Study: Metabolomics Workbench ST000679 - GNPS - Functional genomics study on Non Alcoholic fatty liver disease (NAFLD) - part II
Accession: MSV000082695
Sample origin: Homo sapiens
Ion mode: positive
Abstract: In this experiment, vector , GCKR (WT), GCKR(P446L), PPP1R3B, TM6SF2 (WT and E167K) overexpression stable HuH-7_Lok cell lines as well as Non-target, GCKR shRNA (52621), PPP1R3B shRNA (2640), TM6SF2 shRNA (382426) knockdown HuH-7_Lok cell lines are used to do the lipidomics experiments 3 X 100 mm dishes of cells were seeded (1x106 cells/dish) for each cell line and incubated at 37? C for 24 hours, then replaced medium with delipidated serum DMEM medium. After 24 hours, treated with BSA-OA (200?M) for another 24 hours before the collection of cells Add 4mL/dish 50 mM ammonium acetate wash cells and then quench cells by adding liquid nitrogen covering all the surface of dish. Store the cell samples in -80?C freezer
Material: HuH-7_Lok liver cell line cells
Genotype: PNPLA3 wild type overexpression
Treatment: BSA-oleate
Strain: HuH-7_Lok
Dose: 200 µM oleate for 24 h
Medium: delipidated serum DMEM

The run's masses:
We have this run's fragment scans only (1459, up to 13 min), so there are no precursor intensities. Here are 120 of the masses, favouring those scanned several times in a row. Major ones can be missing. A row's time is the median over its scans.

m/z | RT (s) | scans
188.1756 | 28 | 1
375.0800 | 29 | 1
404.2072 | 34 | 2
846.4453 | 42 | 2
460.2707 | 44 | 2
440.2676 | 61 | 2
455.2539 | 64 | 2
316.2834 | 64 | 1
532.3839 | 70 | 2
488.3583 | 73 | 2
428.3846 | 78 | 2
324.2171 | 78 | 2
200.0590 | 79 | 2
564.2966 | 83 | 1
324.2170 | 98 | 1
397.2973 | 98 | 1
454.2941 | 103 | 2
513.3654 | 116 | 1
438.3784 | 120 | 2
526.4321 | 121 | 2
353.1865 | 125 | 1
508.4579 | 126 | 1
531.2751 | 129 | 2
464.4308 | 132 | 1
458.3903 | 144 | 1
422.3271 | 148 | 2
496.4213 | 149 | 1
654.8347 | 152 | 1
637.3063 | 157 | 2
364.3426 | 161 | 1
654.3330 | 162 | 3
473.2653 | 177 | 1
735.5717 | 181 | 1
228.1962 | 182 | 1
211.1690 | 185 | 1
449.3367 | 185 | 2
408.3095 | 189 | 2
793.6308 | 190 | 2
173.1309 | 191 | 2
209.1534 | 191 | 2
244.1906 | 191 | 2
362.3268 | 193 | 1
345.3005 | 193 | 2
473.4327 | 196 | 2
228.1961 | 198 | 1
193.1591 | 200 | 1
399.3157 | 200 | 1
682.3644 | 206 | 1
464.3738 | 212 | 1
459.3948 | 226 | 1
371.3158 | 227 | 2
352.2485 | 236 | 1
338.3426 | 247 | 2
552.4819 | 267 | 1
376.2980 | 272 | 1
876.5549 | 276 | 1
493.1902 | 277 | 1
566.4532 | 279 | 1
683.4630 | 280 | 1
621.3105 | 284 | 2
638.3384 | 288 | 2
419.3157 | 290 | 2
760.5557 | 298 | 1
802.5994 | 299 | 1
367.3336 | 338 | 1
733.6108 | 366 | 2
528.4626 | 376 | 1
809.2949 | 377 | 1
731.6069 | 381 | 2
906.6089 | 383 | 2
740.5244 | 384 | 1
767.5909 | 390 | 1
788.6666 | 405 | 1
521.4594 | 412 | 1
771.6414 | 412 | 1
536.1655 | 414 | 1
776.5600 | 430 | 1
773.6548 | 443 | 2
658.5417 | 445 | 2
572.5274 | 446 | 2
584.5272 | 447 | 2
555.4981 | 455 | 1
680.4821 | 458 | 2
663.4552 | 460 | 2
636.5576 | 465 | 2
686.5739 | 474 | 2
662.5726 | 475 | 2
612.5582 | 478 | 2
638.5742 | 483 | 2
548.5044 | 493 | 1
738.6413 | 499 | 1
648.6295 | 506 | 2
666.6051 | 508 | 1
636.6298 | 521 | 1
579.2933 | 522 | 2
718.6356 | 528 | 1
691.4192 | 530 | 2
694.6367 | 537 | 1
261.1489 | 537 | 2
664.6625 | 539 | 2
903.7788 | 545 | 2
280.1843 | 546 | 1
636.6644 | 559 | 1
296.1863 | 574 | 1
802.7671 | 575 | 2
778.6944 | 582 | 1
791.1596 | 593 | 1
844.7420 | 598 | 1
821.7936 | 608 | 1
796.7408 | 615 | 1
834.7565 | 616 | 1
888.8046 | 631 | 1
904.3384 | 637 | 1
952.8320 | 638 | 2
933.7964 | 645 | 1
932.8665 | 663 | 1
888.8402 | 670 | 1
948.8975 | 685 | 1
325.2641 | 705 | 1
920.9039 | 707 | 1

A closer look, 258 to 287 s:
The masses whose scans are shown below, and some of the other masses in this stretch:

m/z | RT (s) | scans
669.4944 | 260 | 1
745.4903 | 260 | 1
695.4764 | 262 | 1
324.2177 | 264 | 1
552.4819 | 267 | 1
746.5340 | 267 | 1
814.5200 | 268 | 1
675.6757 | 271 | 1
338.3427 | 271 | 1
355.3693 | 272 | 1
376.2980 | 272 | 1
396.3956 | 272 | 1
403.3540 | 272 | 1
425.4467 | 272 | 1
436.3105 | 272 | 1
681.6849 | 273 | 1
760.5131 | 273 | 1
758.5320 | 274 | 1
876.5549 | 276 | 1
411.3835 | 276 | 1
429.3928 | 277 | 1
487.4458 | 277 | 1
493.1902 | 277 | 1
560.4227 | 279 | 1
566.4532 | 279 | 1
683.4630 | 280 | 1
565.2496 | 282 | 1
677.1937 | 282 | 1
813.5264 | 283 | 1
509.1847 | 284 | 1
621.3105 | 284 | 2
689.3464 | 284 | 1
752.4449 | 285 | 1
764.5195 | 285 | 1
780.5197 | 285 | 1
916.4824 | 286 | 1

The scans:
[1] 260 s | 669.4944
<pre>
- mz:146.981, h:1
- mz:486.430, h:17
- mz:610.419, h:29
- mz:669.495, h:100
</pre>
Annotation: Tentatively the lipid SM 30:1;O2 (C35H71N2O6P, [M+Na]+).
Peaks:
m/z 610.419 C32H62NNaO6P+
m/z 669.495 C35H71N2NaO6P+ precursor

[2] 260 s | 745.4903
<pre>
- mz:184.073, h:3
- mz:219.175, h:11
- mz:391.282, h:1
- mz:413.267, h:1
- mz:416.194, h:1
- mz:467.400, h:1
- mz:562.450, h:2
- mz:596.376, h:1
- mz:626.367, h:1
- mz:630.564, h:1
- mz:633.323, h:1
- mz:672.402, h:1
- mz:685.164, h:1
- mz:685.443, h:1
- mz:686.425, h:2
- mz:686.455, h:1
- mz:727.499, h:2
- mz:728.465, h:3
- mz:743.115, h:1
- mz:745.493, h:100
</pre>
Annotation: Precursor loses NH3 to 728.465. Formula candidates: C35H75N2O10P2+ 0.14.

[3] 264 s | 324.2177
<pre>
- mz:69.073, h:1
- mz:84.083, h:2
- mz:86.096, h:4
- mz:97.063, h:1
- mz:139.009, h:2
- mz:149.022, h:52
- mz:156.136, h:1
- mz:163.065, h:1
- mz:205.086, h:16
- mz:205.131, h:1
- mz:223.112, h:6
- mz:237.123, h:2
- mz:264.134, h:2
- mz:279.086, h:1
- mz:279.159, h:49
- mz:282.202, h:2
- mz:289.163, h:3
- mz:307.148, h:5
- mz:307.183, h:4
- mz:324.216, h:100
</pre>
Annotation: The ion is C18H30NO4+. This scan alone may not settle the call.

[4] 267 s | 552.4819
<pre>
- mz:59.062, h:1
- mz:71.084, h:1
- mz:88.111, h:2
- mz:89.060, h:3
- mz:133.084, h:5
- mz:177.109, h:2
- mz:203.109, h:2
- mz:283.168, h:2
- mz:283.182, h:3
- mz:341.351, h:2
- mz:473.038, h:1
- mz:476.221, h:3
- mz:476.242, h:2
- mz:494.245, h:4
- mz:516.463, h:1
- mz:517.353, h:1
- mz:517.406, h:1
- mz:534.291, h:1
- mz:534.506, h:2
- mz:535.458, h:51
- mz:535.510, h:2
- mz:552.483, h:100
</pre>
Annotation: Tentatively CCCCCCCCCCCCCCCCCCOCCOCCOCCOCCOCCOCCO or a related isomer (C30H62O7, [M+NH4]+). This scan alone may not settle the call.
Peaks:
m/z 535.458 C30H63O7+
m/z 552.483 C30H66NO7+ precursor

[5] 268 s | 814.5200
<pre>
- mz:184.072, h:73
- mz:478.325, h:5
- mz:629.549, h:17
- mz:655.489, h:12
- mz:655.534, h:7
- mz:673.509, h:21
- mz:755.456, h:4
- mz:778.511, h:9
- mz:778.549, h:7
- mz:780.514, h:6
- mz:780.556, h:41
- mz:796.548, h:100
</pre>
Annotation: Tentative composition C43H77NO11P+.

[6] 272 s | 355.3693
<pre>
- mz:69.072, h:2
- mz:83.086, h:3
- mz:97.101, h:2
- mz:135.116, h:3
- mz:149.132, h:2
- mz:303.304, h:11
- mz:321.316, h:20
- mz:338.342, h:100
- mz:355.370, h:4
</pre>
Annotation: Tentative composition C22H47N2O+.
Peaks:
m/z 338.342 C22H44NO+
m/z 355.370 C22H47N2O+ precursor

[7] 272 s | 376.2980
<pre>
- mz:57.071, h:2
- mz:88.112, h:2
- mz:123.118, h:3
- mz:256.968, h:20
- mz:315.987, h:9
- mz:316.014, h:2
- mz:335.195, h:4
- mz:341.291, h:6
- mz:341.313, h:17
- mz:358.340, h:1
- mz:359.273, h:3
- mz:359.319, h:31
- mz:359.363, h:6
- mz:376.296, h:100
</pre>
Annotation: The ion is C22H43KNO+. This ion alone may not settle the call.

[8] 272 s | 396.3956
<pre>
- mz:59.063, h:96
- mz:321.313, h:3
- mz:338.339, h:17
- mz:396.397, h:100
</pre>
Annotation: Tentative composition C24H50N3O+. This ion alone may not settle the call.

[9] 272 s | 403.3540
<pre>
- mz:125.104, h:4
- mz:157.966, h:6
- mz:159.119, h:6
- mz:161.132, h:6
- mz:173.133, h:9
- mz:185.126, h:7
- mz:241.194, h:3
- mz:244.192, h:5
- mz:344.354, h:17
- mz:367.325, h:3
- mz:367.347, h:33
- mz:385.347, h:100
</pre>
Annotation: Low-mass fragments fit 173.133 C13H17+, 161.132 C12H17+.

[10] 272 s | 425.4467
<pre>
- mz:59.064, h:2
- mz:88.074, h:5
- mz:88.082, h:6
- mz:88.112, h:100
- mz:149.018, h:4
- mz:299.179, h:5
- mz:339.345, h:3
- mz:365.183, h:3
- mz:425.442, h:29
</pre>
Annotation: Low-mass fragments fit 88.112 C5H14N+. Formula candidates: C27H57N2O+ 0.24.

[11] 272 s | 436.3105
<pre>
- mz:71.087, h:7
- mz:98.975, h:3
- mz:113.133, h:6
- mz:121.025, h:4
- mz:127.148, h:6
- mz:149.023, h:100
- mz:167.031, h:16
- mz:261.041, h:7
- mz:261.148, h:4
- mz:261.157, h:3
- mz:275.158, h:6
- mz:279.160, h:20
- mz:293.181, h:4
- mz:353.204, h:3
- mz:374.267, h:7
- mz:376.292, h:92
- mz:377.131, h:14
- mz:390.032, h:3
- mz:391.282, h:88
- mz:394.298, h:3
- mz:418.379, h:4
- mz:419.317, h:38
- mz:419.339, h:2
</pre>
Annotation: Low-mass fragments fit 127.148 C9H19+, 113.133 C8H17+.

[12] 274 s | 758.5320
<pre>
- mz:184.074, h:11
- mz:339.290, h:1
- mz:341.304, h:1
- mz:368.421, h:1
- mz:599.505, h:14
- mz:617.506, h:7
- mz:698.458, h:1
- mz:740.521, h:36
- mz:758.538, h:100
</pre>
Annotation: Tentative composition C41H77NO9P+.
Peaks:
m/z 184.074 C5H15NO4P+
m/z 599.505 C39H67O4+
m/z 617.506 C39H70O3P+
m/z 740.521 C41H75NO8P+
m/z 758.538 C41H77NO9P+ precursor

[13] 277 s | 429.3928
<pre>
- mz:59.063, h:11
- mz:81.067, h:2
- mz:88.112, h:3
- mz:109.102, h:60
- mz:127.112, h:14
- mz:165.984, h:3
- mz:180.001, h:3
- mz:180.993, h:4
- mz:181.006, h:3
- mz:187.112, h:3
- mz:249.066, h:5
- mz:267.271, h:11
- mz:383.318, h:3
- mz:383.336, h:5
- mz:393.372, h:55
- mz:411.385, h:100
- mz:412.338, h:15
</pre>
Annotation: Tentative composition C26H53O4+. This ion alone may not settle the call.
Peaks:
m/z 109.102 C8H13+
m/z 127.112 C8H15O+
m/z 393.372 C26H49O2+
m/z 411.385 C26H51O3+

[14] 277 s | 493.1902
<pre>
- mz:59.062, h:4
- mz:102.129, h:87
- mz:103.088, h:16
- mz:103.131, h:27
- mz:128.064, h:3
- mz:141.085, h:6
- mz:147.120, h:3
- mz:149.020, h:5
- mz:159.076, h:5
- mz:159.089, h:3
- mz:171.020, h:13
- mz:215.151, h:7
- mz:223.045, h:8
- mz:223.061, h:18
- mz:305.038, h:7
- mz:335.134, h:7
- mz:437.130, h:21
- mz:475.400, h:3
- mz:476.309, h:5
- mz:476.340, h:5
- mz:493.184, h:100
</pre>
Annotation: Low-mass fragments fit 159.076 C6H11N2O3+, 102.129 C6H16N+.

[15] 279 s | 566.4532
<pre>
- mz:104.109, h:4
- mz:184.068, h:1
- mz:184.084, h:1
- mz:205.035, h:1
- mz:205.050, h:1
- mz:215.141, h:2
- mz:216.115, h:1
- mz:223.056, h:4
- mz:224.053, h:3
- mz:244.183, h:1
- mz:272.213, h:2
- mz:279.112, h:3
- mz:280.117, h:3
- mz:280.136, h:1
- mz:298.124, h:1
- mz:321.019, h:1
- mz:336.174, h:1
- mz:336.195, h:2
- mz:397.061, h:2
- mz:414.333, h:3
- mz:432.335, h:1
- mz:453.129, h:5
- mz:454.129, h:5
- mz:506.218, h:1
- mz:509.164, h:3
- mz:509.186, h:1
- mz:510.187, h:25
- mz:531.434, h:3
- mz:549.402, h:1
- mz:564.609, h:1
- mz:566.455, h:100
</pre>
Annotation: Tentative composition C30H65NO6P+.

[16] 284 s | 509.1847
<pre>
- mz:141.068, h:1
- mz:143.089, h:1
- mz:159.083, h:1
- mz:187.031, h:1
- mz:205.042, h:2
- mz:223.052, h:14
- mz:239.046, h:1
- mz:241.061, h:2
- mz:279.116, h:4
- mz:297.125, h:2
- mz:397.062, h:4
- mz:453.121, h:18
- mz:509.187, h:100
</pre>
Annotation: Likely metal adduct ion.

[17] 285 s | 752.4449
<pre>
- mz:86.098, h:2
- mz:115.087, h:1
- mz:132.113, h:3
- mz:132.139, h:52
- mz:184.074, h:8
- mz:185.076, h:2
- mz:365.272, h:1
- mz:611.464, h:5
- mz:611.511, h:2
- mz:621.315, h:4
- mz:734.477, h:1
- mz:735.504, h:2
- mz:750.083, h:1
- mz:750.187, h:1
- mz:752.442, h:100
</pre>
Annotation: Low-mass fragments fit 132.139 C7H18NO+, 132.113 C5H14N3O+.

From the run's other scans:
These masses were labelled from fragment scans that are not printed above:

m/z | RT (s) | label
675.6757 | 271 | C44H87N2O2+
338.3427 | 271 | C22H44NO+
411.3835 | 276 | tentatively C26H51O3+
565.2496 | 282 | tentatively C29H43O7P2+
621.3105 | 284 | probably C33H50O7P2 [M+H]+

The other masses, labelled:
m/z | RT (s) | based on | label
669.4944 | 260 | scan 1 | tentatively SM 30:1;O2, C35H71N2O6P [M+Na]+
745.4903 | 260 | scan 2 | unassigned
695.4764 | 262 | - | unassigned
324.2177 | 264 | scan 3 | probably C18H30NO4+
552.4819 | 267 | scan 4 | tentatively CCCCCCCCCCCCCCCCCCOCCOCCOCCOCCOCCOCCO or an isomer, C30H62O7 [M+NH4]+, usually a lab contaminant
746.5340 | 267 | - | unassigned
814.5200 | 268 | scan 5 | tentatively C43H77NO11P+
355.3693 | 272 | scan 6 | tentatively C22H47N2O+
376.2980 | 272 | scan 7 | probably C22H43KNO+
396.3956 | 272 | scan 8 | tentatively C24H50N3O+
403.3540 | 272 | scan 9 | unassigned
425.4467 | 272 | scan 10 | unassigned
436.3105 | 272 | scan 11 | unassigned
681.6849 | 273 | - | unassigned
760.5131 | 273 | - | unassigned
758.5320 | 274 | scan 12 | tentatively C41H77NO9P+
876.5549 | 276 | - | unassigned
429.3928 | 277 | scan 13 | tentatively C26H53O4+
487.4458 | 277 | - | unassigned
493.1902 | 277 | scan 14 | unassigned
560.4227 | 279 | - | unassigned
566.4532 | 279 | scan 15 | tentatively C30H65NO6P+
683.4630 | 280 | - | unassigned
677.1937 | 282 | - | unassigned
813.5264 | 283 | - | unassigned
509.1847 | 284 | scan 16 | probably a metal adduct ion
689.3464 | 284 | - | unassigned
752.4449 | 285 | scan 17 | unassigned
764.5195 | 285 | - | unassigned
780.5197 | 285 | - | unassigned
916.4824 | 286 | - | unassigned